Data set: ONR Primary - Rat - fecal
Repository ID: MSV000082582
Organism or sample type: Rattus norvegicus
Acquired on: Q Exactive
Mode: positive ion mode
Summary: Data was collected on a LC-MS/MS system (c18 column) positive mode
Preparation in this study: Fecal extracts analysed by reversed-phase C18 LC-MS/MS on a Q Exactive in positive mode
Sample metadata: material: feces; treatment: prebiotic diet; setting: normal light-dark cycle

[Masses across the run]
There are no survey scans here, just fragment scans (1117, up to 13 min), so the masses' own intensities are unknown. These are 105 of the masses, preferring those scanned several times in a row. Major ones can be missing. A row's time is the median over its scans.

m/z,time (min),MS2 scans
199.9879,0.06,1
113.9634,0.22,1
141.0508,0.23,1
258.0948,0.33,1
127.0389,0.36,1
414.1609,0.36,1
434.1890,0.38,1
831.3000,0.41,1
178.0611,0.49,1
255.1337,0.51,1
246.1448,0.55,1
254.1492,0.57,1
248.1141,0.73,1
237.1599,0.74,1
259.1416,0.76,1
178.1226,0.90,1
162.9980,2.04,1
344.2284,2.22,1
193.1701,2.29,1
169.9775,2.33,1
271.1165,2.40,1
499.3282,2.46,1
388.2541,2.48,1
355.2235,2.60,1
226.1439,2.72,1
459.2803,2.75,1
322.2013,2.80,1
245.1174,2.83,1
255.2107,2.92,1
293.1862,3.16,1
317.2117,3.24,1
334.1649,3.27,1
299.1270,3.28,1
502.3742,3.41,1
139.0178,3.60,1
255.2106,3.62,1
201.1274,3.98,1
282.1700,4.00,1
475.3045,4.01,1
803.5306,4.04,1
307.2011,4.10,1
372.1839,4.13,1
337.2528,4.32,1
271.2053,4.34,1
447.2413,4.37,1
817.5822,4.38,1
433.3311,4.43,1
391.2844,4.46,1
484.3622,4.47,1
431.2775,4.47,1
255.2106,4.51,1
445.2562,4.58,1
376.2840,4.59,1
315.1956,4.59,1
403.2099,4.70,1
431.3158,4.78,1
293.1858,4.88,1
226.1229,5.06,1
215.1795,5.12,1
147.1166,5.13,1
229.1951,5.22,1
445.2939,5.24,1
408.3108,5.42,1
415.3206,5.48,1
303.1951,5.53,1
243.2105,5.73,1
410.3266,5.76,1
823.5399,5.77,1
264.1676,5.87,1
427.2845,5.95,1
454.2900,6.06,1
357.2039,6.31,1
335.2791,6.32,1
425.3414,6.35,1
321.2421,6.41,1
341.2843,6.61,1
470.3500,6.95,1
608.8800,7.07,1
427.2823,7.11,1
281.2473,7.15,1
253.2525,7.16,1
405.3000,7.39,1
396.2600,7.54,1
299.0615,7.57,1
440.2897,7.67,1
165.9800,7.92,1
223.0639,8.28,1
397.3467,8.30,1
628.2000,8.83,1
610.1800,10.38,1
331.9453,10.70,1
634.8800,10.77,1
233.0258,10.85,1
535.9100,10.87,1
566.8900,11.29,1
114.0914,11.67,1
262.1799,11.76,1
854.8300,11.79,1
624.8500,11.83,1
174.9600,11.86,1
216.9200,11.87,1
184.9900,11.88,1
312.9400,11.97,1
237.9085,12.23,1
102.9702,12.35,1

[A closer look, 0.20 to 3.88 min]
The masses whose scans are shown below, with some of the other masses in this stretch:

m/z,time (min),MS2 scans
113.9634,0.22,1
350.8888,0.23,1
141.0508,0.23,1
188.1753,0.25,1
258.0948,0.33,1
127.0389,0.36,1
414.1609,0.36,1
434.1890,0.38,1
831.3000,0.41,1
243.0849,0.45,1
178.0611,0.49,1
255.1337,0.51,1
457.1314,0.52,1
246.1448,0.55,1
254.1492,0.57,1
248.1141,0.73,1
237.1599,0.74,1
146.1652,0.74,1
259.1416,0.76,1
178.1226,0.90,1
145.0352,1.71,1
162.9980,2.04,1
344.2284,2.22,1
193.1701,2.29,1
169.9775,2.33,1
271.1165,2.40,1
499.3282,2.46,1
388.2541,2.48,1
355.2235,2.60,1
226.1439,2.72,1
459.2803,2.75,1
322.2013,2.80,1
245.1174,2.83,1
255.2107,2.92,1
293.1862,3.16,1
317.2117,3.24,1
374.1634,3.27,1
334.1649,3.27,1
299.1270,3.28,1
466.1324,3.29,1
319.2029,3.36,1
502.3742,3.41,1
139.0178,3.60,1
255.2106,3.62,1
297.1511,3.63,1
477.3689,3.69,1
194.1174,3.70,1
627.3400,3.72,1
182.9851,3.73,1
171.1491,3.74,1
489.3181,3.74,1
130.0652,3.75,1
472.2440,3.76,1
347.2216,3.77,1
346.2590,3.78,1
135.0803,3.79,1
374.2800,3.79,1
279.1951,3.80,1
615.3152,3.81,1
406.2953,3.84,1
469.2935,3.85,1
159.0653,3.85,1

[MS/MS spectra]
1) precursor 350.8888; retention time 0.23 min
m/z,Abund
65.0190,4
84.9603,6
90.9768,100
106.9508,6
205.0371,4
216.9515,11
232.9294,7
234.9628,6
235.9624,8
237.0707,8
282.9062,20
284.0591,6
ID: Likely inorganic or metal-containing ion.

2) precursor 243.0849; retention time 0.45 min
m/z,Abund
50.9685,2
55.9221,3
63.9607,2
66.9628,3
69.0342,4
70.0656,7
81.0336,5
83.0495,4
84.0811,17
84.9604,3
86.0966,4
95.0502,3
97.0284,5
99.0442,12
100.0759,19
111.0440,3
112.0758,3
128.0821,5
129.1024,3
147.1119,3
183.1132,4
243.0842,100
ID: Fragments with one fitting formula: 128.0821 C5H10N3O+, 112.0758 C6H10NO+, 111.0440 C6H7O2+, 100.0759 C5H10NO+, 99.0442 C5H7O2+, 97.0284 C5H5O2+, 84.0811 C5H10N+, 83.0495 C5H7O+, 81.0336 C5H5O+, 70.0656 C4H8N+, 69.0342 C4H5O+. Possible markers: 84.0811 (lysine or pipecolate immonium), 70.0656 (proline immonium).

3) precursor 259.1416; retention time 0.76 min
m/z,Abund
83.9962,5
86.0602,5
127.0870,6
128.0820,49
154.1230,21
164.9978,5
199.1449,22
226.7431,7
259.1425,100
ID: The ion is C13H20N2NaO2+. Another ion of the same compound would help confirm this.

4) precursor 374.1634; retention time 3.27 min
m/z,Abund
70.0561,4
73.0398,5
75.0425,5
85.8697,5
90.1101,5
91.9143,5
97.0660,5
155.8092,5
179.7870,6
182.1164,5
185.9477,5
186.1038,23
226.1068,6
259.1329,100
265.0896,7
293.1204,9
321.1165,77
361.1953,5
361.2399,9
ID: C17H28NO6S+; most likely C17H24O6S as [M+NH4]+. No structure assigned.
Assigned peaks: 186.1038 C13H14O+•; 226.1068 C11H16NO4+; 259.1329 C16H19O3+; 265.0896 C14H17O3S+; 293.1204 C16H21O3S+; 321.1165 C17H21O4S+

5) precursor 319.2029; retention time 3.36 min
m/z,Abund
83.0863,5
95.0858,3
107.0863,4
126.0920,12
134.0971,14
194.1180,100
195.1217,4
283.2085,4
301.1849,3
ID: Ion formula probably C21H28NaO+. Another ion of the same compound would help confirm this. Some main peaks are unassigned, so the spectrum may be mixed.

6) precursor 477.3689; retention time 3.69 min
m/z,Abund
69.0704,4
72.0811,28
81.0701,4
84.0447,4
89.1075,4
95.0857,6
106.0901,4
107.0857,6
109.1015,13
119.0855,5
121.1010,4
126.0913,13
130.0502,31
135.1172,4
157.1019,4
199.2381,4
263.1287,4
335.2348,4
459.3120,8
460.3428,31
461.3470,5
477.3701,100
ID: C28H49N2O4+; most likely C28H48N2O4 as [M+H]+. No structure assigned. Class: Steroids and steroid derivatives.
Candidates for C28H48N2O4 [M+H]+, with the chance of each: CC(CCC(=O)NCCCCN)C1CCC2C3C(=O)C(O)C4CC(O)CCC4(C)C3CCC12C (in silico) 0.11; CC(CCC(=O)NCCCCN)C1CCC2C3C(=O)CC4CC(O)CCC4(C)C3CC(O)C12C (in silico) 0.03; none of these 0.86
Assigned peaks: 69.0704 C5H9+; 72.0811 C4H10N+; 81.0701 C6H9+; 84.0447 C4H6NO+; 89.1075 C4H13N2+; 95.0857 C7H11+; 107.0857 C8H11+; 109.1015 C8H13+; 119.0855 C9H11+; 121.1010 C9H13+; 126.0913 C7H12NO+; 130.0502 C5H8NO3+; 135.1172 C10H15+; 157.1019 C12H13+; 263.1287 C15H19O4+; 335.2348 C19H31N2O3+; 460.3428 C28H46NO4+; 477.3701 precursor

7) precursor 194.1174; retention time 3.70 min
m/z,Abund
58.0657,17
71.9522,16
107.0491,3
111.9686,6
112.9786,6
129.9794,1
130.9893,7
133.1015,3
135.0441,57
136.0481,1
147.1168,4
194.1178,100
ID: C11H16NO2+; most likely C11H16NO2 as [M]+. No structure assigned.
Candidates for C11H16NO2 [M]+, with the chance of each: (4-carboxyphenyl)methyl-trimethylazanium, C[N+](C)(C)Cc1ccc(C(=O)O)cc1 0.48; (3-carboxyphenyl)methyl-trimethylazanium, C[N+](C)(C)Cc1cccc(C(=O)O)c1 0.03; none of these 0.49
Assigned peaks: 58.0657 C3H8N+; 107.0491 C7H7O+; 133.1015 C10H13+; 135.0441 C8H7O2+; 194.1178 precursor

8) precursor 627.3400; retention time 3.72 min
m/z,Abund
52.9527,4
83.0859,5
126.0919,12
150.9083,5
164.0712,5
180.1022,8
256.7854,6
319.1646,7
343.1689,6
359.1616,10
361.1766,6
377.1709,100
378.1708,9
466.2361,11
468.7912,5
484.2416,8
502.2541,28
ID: Ion formula probably C33H47N4O8+.
Assigned peaks: 83.0859 C6H11+; 126.0919 C7H12NO+; 164.0712 C9H10NO2+; 180.1022 C10H14NO2+; 319.1646 C17H23N2O4+; 343.1689 C24H23O2+; 359.1616 C19H23N2O5+; 361.1766 C19H25N2O5+; 377.1709 C19H25N2O6+; 378.1708 C23H24NO4+; 502.2541 C26H36N3O7+

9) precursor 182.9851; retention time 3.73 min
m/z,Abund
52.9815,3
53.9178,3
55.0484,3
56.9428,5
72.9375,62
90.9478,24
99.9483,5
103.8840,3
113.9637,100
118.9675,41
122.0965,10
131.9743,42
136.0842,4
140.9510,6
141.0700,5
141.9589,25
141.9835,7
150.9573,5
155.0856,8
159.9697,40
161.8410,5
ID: Likely inorganic or metal-containing ion.

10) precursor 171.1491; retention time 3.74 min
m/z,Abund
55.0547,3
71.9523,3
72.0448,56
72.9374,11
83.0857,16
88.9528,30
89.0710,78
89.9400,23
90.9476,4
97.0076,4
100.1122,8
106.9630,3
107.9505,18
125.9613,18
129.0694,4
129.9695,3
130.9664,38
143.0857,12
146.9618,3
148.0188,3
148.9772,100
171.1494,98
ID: Ion formula probably C9H19N2O+.

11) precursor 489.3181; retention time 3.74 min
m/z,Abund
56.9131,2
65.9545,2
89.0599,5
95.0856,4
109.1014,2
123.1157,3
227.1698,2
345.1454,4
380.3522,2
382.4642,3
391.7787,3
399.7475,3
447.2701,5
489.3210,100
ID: Ion formula probably C27H46NaO6+. A better scan would help confirm this.

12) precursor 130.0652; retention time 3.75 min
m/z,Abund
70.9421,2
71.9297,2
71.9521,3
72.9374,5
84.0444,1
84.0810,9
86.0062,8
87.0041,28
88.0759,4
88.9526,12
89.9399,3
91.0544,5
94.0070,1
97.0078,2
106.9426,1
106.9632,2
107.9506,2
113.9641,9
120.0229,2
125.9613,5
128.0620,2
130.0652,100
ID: Ion formula probably C9H8N+. Another ion of the same compound would help confirm this.

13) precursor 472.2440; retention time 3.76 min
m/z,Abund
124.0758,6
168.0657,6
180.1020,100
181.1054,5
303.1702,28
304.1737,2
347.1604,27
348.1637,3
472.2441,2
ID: Ion formula probably C25H34N3O6+. A better scan would help confirm this.
Assigned peaks: 124.0758 C7H10NO+; 168.0657 C8H10NO3+; 180.1020 C10H14NO2+; 303.1702 C17H23N2O3+; 347.1604 C18H23N2O5+; 472.2441 precursor

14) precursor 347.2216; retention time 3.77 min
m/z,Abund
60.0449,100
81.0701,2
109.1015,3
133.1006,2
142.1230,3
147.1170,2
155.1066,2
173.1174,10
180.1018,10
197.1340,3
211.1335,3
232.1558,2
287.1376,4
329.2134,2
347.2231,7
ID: The ion is C21H31O4+. A better scan would help confirm this. Some main peaks are unassigned, so the spectrum may be mixed.

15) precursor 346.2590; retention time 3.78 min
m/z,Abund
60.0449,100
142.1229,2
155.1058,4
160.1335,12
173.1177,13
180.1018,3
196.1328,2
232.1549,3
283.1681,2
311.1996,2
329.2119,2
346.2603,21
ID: Ion formula probably C18H36NO5+. A better scan would help confirm this.
Assigned peaks: 60.0449 C2H6NO+; 160.1335 C8H18NO2+; 173.1177 C9H17O3+; 346.2603 precursor

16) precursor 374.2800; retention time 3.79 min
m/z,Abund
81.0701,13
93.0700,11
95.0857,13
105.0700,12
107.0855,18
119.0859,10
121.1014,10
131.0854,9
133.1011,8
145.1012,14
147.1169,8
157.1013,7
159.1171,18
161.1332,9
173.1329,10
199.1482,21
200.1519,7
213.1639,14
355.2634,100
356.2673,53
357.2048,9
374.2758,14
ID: Fragments with one fitting formula: 173.1329 C13H17+, 161.1332 C12H17+, 159.1171 C12H15+, 157.1013 C12H13+, 147.1169 C11H15+, 145.1012 C11H13+, 133.1011 C10H13+, 131.0854 C10H11+, 121.1014 C9H13+, 119.0859 C9H11+, 107.0855 C8H11+, 105.0700 C8H9+, 95.0857 C7H11+, 93.0700 C7H9+, 81.0701 C6H9+.

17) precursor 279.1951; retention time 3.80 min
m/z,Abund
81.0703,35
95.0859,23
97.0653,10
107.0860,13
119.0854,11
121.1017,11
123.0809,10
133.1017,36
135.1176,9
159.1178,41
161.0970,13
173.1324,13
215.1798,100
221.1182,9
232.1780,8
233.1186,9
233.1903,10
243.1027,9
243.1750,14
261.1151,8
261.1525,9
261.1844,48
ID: C17H27O3+; most likely C17H26O3 as [M+H]+. No structure assigned.
Assigned peaks: 81.0703 C6H9+; 95.0859 C7H11+; 97.0653 C6H9O+; 107.0860 C8H11+; 119.0854 C9H11+; 121.1017 C9H13+; 123.0809 C8H11O+; 133.1017 C10H13+; 135.1176 C10H15+; 159.1178 C12H15+; 161.0970 C11H13O+; 173.1324 C13H17+; 215.1798 C16H23+; 221.1182 C13H17O3+; 233.1903 C16H25O+; 243.1750 C17H23O+; 261.1844 C17H25O2+

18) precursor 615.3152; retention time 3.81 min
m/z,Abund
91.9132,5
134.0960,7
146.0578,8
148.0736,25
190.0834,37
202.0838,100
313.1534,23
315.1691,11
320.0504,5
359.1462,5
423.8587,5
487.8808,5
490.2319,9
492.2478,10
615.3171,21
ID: Tentatively Urobilinogen, CCC1=C(C)C(Cc2[nH]c(Cc3[nH]c(CC4NC(=O)C(C)=C4CC)c(C)c3CCC(=O)O)c(CCC(=O)O)c2C)NC1=O (C33H44N4O6, [M+Na]+). Class: Tetrapyrroles and derivatives.
Candidates for C33H44N4O6 [M+Na]+, with the chance of each: Urobilinogen, CCC1=C(C)C(Cc2[nH]c(Cc3[nH]c(CC4NC(=O)C(C)=C4CC)c(C)c3CCC(=O)O)c(CCC(=O)O)c2C)NC1=O 0.67; CCC1=C(C)C(Cc2[nH]c(Cc3[nH]c(CC4NC(=O)C(CC)=C4C)c(C)c3CCC(=O)O)c(CCC(=O)O)c2C)NC1=O 0.08; none of these 0.25
Assigned peaks: 134.0960 C9H12N+; 146.0578 C7H9NNaO+; 148.0736 C7H11NNaO+; 202.0838 C10H13NNaO2+; 313.1534 C16H22N2NaO3+; 315.1691 C16H24N2NaO3+; 359.1462 C18H24NaO6+; 490.2319 C26H33N3NaO5+; 492.2478 C26H35N3NaO5+; 615.3171 precursor

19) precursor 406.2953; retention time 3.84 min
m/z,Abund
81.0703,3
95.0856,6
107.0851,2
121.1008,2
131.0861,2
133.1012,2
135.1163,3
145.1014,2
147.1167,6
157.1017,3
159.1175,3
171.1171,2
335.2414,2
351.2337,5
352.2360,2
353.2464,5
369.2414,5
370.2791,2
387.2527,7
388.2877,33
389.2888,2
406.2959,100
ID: Ion formula probably C24H40NO4+.

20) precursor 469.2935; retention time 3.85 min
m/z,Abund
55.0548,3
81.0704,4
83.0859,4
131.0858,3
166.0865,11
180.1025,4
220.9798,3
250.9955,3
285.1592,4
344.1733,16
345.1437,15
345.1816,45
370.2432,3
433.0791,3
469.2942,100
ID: Ion formula probably C27H42NaO5+. Another ion of the same compound would help confirm this.

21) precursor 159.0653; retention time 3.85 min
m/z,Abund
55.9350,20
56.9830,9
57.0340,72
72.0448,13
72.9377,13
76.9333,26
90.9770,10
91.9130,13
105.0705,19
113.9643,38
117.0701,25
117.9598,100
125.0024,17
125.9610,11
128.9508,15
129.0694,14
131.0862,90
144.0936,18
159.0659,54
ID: Ion formula probably C7H11O4+. A better scan would help confirm this.

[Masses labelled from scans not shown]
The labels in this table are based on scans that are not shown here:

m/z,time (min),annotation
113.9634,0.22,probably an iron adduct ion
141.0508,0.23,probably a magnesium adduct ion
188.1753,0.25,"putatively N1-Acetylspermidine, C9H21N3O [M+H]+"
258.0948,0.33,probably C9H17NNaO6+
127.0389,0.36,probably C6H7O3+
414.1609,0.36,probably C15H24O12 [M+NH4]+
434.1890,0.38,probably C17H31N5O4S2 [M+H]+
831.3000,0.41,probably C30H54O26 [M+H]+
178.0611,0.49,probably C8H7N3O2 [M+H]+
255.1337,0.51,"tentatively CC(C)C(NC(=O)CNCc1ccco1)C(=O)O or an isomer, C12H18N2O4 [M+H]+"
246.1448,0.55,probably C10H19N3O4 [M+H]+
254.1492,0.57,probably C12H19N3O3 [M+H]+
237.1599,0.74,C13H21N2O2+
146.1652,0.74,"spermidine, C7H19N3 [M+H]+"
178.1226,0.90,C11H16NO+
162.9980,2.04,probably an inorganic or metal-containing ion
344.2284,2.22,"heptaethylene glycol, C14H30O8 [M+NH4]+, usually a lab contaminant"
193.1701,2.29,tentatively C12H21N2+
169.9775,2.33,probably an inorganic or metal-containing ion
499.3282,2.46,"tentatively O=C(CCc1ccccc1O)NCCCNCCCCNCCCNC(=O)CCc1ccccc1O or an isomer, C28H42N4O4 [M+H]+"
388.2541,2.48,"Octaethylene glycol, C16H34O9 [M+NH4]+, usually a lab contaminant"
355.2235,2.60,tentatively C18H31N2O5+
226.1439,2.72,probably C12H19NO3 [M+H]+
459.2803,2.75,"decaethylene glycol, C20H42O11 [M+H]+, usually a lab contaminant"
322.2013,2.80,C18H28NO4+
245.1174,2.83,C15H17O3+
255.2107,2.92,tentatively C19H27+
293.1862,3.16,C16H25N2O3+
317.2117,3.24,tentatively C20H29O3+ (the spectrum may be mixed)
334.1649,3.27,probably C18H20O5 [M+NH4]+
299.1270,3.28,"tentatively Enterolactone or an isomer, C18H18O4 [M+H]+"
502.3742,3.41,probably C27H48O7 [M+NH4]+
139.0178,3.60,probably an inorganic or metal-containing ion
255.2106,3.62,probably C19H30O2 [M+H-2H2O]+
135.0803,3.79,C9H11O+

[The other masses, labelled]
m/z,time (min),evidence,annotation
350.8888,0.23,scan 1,probably an inorganic or metal-containing ion
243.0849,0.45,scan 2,unknown
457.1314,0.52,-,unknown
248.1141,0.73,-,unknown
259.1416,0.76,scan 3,probably C13H20N2NaO2+
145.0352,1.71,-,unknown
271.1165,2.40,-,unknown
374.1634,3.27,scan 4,probably C17H24O6S [M+NH4]+
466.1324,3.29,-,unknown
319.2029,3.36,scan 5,tentatively C21H28NaO+ (the spectrum may be mixed)
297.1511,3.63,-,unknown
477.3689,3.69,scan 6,probably C28H48N2O4 [M+H]+
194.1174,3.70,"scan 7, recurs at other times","probably C11H16NO2 [M]+ (perhaps background, or a peak's tail)"
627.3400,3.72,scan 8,tentatively C33H47N4O8+
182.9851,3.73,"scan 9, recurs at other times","probably an inorganic or metal-containing ion (perhaps background, or a peak's tail)"
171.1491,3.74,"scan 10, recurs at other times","tentatively C9H19N2O+ (perhaps background, or a peak's tail)"
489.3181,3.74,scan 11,tentatively C27H46NaO6+
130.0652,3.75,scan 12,tentatively C9H8N+
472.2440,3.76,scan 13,tentatively C25H34N3O6+
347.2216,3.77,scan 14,probably C21H31O4+ (the spectrum may be mixed)
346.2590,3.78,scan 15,tentatively C18H36NO5+
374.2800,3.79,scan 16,unknown
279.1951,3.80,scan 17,probably C17H26O3 [M+H]+
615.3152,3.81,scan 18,"tentatively Urobilinogen, C33H44N4O6 [M+Na]+"
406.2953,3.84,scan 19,tentatively C24H40NO4+
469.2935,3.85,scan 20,tentatively C27H42NaO5+
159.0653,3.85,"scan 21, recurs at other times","tentatively C7H11O4+ (perhaps background, or a peak's tail)"